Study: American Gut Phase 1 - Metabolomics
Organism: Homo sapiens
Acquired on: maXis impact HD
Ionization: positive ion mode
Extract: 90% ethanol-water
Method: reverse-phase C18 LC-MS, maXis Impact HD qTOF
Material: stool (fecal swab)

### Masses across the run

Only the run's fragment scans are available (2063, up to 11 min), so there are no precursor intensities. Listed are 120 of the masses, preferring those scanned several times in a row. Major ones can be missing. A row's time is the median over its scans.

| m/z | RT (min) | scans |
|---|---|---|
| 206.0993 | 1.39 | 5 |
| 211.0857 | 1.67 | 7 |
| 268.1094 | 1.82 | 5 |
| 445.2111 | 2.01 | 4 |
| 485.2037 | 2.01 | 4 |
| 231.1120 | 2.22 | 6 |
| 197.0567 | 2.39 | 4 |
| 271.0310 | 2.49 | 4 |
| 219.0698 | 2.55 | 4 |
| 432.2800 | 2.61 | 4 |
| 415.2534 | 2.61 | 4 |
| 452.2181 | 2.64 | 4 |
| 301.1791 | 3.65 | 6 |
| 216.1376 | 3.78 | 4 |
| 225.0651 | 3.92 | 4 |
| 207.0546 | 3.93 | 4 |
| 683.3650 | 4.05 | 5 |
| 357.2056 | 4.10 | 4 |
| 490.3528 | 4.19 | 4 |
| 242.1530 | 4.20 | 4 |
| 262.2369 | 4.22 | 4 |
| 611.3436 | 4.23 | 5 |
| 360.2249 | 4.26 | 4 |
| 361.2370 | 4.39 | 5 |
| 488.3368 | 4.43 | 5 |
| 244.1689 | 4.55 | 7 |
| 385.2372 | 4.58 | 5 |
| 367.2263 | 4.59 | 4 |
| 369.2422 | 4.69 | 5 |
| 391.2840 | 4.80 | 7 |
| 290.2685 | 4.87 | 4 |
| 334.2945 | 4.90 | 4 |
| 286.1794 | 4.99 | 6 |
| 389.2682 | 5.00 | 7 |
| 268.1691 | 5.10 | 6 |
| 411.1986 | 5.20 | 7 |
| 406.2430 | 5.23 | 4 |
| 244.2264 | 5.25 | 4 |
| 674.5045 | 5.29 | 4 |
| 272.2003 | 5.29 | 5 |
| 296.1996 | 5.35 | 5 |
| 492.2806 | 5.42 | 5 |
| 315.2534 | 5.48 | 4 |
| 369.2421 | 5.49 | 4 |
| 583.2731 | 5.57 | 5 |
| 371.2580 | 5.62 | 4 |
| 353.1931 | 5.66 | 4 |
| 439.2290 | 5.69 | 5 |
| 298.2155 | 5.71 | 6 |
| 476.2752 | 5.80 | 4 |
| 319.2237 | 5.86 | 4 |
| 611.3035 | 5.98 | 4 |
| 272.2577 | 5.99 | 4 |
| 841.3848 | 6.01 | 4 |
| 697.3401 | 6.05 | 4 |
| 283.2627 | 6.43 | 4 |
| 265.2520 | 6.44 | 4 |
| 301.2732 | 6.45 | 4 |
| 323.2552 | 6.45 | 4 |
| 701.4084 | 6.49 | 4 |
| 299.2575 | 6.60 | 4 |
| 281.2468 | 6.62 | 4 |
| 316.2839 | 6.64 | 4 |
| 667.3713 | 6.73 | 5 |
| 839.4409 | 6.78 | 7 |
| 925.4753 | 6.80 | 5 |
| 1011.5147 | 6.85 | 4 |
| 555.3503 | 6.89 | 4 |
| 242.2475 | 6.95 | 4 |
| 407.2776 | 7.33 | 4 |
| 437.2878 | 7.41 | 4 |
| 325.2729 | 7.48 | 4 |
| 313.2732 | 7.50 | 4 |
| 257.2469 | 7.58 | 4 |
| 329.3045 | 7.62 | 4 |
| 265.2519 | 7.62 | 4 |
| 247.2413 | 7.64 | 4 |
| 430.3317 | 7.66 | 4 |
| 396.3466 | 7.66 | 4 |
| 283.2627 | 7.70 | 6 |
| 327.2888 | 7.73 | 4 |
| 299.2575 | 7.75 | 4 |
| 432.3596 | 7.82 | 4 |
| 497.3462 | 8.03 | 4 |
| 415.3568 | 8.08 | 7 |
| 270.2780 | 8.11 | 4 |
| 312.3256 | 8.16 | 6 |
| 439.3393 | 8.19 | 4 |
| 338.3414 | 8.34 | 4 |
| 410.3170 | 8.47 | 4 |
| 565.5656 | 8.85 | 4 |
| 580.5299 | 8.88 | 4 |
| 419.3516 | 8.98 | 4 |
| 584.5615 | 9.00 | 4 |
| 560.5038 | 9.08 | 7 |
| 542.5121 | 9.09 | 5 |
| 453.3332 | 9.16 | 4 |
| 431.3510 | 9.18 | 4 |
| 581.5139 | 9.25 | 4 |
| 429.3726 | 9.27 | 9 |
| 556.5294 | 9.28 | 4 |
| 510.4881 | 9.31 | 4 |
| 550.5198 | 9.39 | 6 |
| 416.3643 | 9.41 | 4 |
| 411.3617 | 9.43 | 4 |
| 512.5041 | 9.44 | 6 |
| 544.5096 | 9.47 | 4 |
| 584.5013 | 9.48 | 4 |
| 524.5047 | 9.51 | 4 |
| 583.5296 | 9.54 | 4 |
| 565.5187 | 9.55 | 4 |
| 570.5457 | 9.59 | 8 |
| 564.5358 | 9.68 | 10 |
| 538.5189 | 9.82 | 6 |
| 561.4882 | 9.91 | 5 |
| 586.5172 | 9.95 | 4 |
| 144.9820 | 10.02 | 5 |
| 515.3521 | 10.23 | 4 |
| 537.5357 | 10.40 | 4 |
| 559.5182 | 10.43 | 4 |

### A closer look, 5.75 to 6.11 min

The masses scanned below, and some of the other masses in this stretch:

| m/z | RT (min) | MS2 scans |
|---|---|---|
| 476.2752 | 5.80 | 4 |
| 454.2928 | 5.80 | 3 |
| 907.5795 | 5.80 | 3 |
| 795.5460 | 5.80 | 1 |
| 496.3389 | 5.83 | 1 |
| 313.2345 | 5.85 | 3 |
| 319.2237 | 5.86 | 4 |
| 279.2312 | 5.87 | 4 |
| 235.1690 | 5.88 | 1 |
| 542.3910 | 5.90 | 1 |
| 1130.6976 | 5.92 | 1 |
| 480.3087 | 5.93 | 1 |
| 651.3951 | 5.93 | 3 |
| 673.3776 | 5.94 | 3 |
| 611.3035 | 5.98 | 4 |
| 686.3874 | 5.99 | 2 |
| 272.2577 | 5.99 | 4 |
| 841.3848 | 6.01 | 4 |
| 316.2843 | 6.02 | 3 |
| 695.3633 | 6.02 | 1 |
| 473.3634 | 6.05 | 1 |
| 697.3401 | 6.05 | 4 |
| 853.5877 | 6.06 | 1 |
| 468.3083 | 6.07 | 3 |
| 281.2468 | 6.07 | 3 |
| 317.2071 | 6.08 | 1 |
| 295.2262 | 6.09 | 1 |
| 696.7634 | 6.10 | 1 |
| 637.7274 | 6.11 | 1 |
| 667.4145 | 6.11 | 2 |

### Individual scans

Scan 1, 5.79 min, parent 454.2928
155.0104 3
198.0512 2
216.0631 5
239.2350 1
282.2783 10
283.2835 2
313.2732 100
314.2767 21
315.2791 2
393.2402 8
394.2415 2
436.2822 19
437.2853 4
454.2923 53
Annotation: Fragments are those of a lysophosphatidylethanolamine. Mass fits LPE 16:0, C21H44NO7P, as [M+H]+.
Peak assignments:
m/z 216.0631 C5H15NO6P+
m/z 282.2783 C18H36NO+
m/z 313.2732 C19H37O3+
m/z 393.2402 C19H38O6P+ (loss of C2H7NO)
m/z 436.2822 C21H43NO6P+ (loss of H2O)
m/z 454.2923 C21H45NO7P+ precursor

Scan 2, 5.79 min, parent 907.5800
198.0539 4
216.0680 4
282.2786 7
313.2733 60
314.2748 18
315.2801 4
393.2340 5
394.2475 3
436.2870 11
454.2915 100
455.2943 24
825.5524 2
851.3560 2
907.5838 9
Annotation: Appears at about the same time as scan 1, and the two masses fit one molecule, C21H44NO7P, as [M+H]+ there and [2M+H]+ here. That would make the ion C42H89N2O14P2+.
Peak assignments:
m/z 282.2786 C18H36NO+
m/z 313.2733 C19H37O3+
m/z 907.5838 C42H89N2O14P2+ precursor

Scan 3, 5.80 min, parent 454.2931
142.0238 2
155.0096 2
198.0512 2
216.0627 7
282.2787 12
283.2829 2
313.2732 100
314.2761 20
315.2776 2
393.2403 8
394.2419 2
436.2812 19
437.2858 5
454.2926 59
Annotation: LPE 16:0, C21H44NO7P, [M+H]+; lysophosphatidylethanolamine by its class-specific fragments.
Peak assignments:
m/z 216.0627 C5H15NO6P+
m/z 282.2787 C18H36NO+
m/z 313.2732 C19H37O3+
m/z 393.2403 C19H38O6P+ (loss of C2H7NO)
m/z 436.2812 C21H43NO6P+ (loss of H2O)
m/z 454.2926 C21H45NO7P+ precursor

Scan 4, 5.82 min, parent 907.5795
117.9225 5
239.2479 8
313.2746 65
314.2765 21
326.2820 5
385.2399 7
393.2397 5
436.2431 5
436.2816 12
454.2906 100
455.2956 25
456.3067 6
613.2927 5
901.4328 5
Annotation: Elutes with scan 1, and together they fit one molecule, C21H44NO7P, as [M+H]+ there and [2M+H]+ here. So this ion is probably C42H89N2O14P2+.
Peak assignments:
m/z 239.2479 C15H31N2+
m/z 326.2820 C23H36N+
m/z 454.2906 C21H45NO7P+
m/z 456.3067 C21H47NO7P+

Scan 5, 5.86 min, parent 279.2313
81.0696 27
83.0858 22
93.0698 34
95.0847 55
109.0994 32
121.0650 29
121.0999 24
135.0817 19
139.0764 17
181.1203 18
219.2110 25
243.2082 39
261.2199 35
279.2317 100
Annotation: Ion formula C18H31O2+; adduct and structure open. (p = 1.00).
Peak assignments:
m/z 81.0696 C6H9+
m/z 83.0858 C6H11+
m/z 93.0698 C7H9+
m/z 95.0847 C7H11+
m/z 121.0650 C8H9O+
m/z 121.0999 C9H13+
m/z 219.2110 C16H27+ (loss of C2H4O2)
m/z 261.2199 C18H29O+ (loss of H2O)
m/z 279.2317 C18H31O2+ precursor

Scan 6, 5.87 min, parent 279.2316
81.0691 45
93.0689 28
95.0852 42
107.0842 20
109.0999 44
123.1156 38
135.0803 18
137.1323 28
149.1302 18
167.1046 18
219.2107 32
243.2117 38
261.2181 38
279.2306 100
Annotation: Ion formula C18H31O2+; adduct and structure open. A better scan would help confirm this. (p = 0.98).
Peak assignments:
m/z 81.0691 C6H9+
m/z 93.0689 C7H9+
m/z 95.0852 C7H11+
m/z 107.0842 C8H11+
m/z 109.0999 C8H13+
m/z 123.1156 C9H15+
m/z 135.0803 C9H11O+
m/z 137.1323 C10H17+
m/z 219.2107 C16H27+ (loss of C2H4O2)
m/z 279.2306 C18H31O2+ precursor

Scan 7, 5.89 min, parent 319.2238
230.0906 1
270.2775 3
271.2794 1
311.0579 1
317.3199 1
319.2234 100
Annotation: Best ion formula, uncertain: C18H32NaO3+. A better scan would help confirm this.

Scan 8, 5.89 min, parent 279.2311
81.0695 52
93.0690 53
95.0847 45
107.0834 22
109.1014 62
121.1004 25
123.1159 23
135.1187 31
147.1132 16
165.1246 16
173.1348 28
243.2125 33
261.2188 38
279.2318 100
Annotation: Ion formula C18H31O2+; adduct and structure open. A better scan would help confirm this. (p = 0.98).
Peak assignments:
m/z 81.0695 C6H9+
m/z 93.0690 C7H9+
m/z 95.0847 C7H11+
m/z 109.1014 C8H13+
m/z 121.1004 C9H13+
m/z 123.1159 C9H15+
m/z 279.2318 C18H31O2+ precursor

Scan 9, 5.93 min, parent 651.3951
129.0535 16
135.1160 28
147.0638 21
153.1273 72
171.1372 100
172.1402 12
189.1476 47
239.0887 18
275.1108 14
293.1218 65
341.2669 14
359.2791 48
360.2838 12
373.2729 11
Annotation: Likely formula C32H58O13 ([M+H]+, ion C32H59O13+). (p = 0.98). Likely class: Fatty Acyls.
Peak assignments:
m/z 129.0535 C6H9O3+
m/z 135.1160 C10H15+
m/z 147.0638 C6H11O4+
m/z 153.1273 C10H17O+
m/z 171.1372 C10H19O2+
m/z 189.1476 C10H21O3+
m/z 275.1108 C12H19O7+
m/z 293.1218 C12H21O8+
m/z 341.2669 C20H37O4+
m/z 359.2791 C20H39O5+
Chance of each structure for C32H58O13 [M+H]+:
Rha-Rha-C10-C10, CCCCCCCC(CC(=O)O)OC(=O)CC(CCCCCCC)OC1OC(C)C(O)C(O)C1OC1OC(C)C(O)C(O)C1O (0.49)
CCCCCCCC(CC(=O)O)OC(=O)CC(CCCCCCC)OC1OC(C)C(O)C(OC2OC(C)C(O)C(O)C2O)C1O (0.08)
not listed (0.43)

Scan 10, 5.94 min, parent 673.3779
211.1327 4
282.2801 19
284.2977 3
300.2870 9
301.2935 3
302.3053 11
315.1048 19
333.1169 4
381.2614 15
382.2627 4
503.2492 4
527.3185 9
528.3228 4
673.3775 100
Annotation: Comes out with scan 9, and the two masses fit one molecule, C32H58O13, as [M+H]+ there and [M+Na]+ here. That would make the ion C32H58NaO13+.
Peak assignments:
m/z 211.1327 C12H19O3+
m/z 315.1048 C12H20NaO8+
m/z 333.1169 C14H21O9+
m/z 503.2492 C24H39O11+
m/z 527.3185 C26H48NaO9+
m/z 673.3775 C32H58NaO13+ precursor

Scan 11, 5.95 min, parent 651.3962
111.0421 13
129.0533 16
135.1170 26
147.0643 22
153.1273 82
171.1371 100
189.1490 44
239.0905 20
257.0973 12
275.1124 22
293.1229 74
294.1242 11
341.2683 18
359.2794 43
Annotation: Likely formula C32H58O13 ([M+H]+, ion C32H59O13+). (p = 0.98). Likely class: Fatty Acyls.
Peak assignments:
m/z 129.0533 C6H9O3+
m/z 135.1170 C10H15+
m/z 147.0643 C6H11O4+
m/z 153.1273 C10H17O+
m/z 171.1371 C10H19O2+
m/z 239.0905 C12H15O5+
m/z 275.1124 C12H19O7+
m/z 293.1229 C12H21O8+
m/z 341.2683 C20H37O4+
m/z 359.2794 C20H39O5+
Chance of each structure for C32H58O13 [M+H]+:
Rha-Rha-C10-C10, CCCCCCCC(CC(=O)O)OC(=O)CC(CCCCCCC)OC1OC(C)C(O)C(O)C1OC1OC(C)C(O)C(O)C1O (0.49)
CCCCCCCC(CC(=O)O)OC(=O)CC(CCCCCCC)OC1OC(C)C(O)C(OC2OC(C)C(O)C(O)C2O)C1O (0.08)
not listed (0.43)

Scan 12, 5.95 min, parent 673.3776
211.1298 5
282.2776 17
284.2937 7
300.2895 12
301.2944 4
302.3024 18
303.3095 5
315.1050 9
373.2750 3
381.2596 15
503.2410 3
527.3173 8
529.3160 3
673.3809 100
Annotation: Appears at about the same time as scan 9, and together they fit one molecule, C32H58O13, as [M+H]+ there and [M+Na]+ here. Without that clue: Precursor loses C6H10O4 to 527.3173.

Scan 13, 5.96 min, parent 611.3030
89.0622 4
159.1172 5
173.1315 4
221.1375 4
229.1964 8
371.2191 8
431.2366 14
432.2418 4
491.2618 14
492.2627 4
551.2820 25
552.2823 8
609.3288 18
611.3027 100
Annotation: Best ion formula, uncertain: C29H48NaO12+. A better scan would help confirm this.

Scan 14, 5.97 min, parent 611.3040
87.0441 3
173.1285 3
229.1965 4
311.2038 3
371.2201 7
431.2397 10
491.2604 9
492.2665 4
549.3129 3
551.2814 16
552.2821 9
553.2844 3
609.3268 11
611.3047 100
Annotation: Best ion formula, uncertain: C29H48NaO12+. A better scan would help confirm this.

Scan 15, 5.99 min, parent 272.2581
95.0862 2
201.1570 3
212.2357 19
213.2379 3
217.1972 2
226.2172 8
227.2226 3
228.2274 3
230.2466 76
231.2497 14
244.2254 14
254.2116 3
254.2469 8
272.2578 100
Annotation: Best ion formula, uncertain: C16H34NO2+. A better scan would help confirm this. (p = 0.89).
Peak assignments:
m/z 212.2357 C14H30N+ (loss of C2H4O2)
m/z 230.2466 C14H32NO+ (loss of C2H2O)
m/z 244.2254 C14H30NO2+ (loss of C2H4)
m/z 254.2469 C16H32NO+ (loss of H2O)
m/z 272.2578 C16H34NO2+ precursor

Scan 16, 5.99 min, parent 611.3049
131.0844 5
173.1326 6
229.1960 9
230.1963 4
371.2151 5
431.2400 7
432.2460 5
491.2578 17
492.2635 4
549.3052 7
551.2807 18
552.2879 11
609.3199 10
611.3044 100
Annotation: Best ion formula, uncertain: C29H48NaO12+. A better scan would help confirm this. (p = 0.81).
Peak assignments:
m/z 131.0844 C10H11+
m/z 173.1326 C13H17+
m/z 431.2400 C23H36NaO6+
m/z 432.2460 C23H37NaO6+•
m/z 491.2578 C25H40NaO8+
m/z 551.2807 C27H44NaO10+ (loss of C2H4O2)
m/z 552.2879 C27H45NaO10+•
m/z 611.3044 C29H48NaO12+ precursor

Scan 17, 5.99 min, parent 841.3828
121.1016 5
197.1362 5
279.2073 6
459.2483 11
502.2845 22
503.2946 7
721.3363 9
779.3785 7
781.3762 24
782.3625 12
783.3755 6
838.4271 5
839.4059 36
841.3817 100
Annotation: Best ion formula, uncertain: C39H62NaO18+. This ion alone may not settle the call.

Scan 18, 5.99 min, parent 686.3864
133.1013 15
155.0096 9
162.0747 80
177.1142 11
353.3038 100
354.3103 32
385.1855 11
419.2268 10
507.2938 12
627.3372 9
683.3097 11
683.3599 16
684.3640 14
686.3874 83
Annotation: Small ions: 133.1013 C10H13+.

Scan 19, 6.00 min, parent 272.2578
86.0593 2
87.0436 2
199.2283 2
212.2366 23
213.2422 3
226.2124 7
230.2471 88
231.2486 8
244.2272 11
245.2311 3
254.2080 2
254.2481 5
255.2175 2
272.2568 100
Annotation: Likely formula C16H33NO2 ([M+H]+, ion C16H34NO2+). (p = 0.74).
Peak assignments:
m/z 212.2366 C14H30N+ (loss of C2H4O2)
m/z 230.2471 C14H32NO+ (loss of C2H2O)
m/z 244.2272 C14H30NO2+ (loss of C2H4)
m/z 254.2481 C16H32NO+ (loss of H2O)
m/z 272.2568 C16H34NO2+ precursor
Chance of each structure for C16H33NO2 [M+H]+:
N-dodecyl-N-(2-hydroxyethyl)acetamide, CCCCCCCCCCCCN(CCO)C(C)=O (0.48)
CC(=O)NCCCCCCCCCCCCCCO (in silico) (0.03)
not listed (0.49)

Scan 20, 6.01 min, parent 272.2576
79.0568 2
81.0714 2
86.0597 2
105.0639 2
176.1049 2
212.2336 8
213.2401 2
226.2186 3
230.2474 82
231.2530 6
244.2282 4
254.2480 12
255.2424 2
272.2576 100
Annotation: Ion formula C16H34NO2+; adduct and structure open. A better scan would help confirm this. (p = 0.97).
Peak assignments:
m/z 230.2474 C14H32NO+ (loss of C2H2O)
m/z 254.2480 C16H32NO+ (loss of H2O)
m/z 272.2576 C16H34NO2+ precursor

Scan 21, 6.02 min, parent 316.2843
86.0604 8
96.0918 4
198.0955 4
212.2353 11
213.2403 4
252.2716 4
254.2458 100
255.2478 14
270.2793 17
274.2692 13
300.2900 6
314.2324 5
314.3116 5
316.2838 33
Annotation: Likely formula C18H37NO3 ([M+H]+, ion C18H38NO3+). A better scan would help confirm this. (p = 0.71).
Peak assignments:
m/z 86.0604 C4H8NO+
m/z 254.2458 C16H32NO+ (loss of C2H6O2)
m/z 270.2793 C17H36NO+ (loss of CH2O2)
m/z 316.2838 C18H38NO3+ precursor
Chance of each structure for C18H37NO3 [M+H]+:
N-[2-(2-hydroxyethoxy)ethyl]tetradecanamide, CCCCCCCCCCCCCC(=O)NCCOCCO (0.12)
not listed (0.88)

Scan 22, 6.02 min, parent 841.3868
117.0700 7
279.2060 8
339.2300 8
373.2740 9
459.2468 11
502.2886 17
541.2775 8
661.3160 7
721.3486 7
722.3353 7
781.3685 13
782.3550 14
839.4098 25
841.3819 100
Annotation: Small ions: 117.0700 C9H9+.

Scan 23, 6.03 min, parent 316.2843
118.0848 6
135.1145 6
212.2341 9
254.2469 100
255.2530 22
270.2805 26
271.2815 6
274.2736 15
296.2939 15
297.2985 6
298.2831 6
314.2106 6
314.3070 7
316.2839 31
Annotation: Ion formula C18H38NO3+; adduct and structure open. (p = 0.94).
Peak assignments:
m/z 254.2469 C16H32NO+ (loss of C2H6O2)
m/z 274.2736 C16H36NO2+ (loss of C2H2O)
m/z 316.2839 C18H38NO3+ precursor

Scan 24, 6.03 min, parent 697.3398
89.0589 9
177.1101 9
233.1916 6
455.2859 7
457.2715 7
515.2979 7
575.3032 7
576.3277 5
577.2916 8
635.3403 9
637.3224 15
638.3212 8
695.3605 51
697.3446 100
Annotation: Small ions: 89.0589 C4H9O2+. Commonly read as 89.0589 (polyethylene glycol unit), though other structures fit.

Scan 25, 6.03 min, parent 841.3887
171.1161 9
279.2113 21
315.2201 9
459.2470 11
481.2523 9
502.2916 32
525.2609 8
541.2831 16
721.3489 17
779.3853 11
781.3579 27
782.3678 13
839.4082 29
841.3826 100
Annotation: Small ions: 171.1161 C13H15+.

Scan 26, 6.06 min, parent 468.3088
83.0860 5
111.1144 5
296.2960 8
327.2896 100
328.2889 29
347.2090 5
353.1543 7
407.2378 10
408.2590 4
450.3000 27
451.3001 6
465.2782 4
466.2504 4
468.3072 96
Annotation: LPE 17:0, C22H46NO7P, [M+H]+; lysophosphatidylethanolamine by its class-specific fragments.
Peak assignments:
m/z 83.0860 C6H11+
m/z 327.2896 C20H39O3+
m/z 468.3072 C22H47NO7P+ precursor

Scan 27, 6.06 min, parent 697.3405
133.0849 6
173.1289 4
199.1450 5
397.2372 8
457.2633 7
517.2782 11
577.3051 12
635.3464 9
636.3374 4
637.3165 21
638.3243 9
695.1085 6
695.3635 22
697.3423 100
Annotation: Best ion formula, uncertain: C33H54NaO14+. A better scan would help confirm this. (p = 0.76).
Peak assignments:
m/z 133.0849 C6H13O3+
m/z 457.2633 C20H41O11+
m/z 517.2782 C27H42NaO8+
m/z 637.3165 C31H50NaO12+ (loss of C2H4O2)
m/z 638.3243 C31H51NaO12+•
m/z 697.3423 C33H54NaO14+ precursor

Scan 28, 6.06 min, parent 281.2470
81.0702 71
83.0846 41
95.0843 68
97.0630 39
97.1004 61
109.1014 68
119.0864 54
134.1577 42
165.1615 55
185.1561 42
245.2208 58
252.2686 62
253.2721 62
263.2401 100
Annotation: Ion formula C18H33O2+; adduct and structure open. Much of the strong signal is not assigned to this ion.

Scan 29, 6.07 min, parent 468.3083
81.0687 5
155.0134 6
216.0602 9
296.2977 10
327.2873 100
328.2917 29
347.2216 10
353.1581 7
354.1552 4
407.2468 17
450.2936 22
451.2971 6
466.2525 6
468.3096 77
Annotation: [M+H]+ of LPE 17:0, C22H46NO7P (rule-based lipid annotation).
Peak assignments:
m/z 81.0687 C6H9+
m/z 327.2873 C20H39O3+
m/z 468.3096 C22H47NO7P+ precursor

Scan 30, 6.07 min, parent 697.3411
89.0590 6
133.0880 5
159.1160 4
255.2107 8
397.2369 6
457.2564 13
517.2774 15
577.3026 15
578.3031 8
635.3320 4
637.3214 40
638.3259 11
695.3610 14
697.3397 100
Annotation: Best ion formula, uncertain: C33H54NaO14+. A better scan would help confirm this. (p = 0.76).
Peak assignments:
m/z 89.0590 C4H9O2+
m/z 159.1160 C12H15+
m/z 255.2107 C19H27+
m/z 457.2564 C25H38NaO6+
m/z 517.2774 C27H42NaO8+
m/z 578.3031 C29H47NaO10+•
m/z 637.3214 C33H49O12+
m/z 697.3397 C33H54NaO14+ precursor

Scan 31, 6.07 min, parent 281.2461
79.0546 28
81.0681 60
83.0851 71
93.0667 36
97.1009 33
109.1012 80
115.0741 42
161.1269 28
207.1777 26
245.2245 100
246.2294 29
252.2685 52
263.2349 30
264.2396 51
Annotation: Ion formula C18H33O2+; adduct and structure open. Much of the strong signal is not assigned to this ion.

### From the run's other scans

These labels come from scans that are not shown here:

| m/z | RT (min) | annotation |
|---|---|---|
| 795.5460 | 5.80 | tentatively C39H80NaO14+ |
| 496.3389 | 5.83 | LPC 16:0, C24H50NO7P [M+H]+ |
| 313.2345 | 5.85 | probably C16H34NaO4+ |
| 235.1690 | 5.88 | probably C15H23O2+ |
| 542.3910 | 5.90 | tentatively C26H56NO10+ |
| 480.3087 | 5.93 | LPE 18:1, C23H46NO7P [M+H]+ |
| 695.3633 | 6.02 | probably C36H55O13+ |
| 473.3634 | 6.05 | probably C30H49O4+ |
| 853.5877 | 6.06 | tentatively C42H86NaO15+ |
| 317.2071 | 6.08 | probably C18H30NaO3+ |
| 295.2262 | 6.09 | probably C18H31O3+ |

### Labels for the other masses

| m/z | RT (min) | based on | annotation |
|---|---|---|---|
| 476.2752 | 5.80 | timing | probably [M+Na]+ of the molecule that gives 454.2928 (LPE 16:0) |
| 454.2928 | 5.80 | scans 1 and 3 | LPE 16:0, C21H44NO7P [M+H]+ |
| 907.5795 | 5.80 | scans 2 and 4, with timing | probably [2M+H]+ of the molecule that gives 454.2928 (LPE 16:0) |
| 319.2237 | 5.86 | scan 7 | tentatively C18H32NaO3+ |
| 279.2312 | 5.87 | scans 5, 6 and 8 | C18H31O2+ |
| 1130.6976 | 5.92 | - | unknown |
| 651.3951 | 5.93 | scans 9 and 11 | probably C32H58O13 [M+H]+ |
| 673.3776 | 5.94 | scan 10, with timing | probably [M+Na]+ of the molecule that gives 651.3951 (C32H58O13) |
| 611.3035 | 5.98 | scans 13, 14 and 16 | tentatively C29H48NaO12+ |
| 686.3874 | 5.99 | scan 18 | unknown |
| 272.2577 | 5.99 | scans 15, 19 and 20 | probably C16H33NO2 [M+H]+ |
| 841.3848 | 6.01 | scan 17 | tentatively C39H62NaO18+ |
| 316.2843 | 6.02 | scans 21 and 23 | probably C18H37NO3 [M+H]+ |
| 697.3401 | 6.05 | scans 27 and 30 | tentatively C33H54NaO14+ |
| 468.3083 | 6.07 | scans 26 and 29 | LPE 17:0, C22H46NO7P [M+H]+ |
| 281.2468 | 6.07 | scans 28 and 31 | probably C18H33O2+ (the spectrum may be mixed) |
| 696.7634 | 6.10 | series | likely a PEG-type polymer or detergent, in a series with steps of C2H4O |
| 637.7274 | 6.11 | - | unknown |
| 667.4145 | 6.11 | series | likely a PEG-type polymer or detergent, in a series with steps of C2H4O |

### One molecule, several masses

- At 5.80 min, 3 masses probably come from one molecule, LPE 16:0 (C21H44NO7P): 454.2928 [M+H]+, 476.2752 [M+Na]+ and 907.5795 [2M+H]+.
- At 5.93 min, 2 masses probably come from one molecule, C32H58O13: 651.3951 [M+H]+ and 673.3776 [M+Na]+.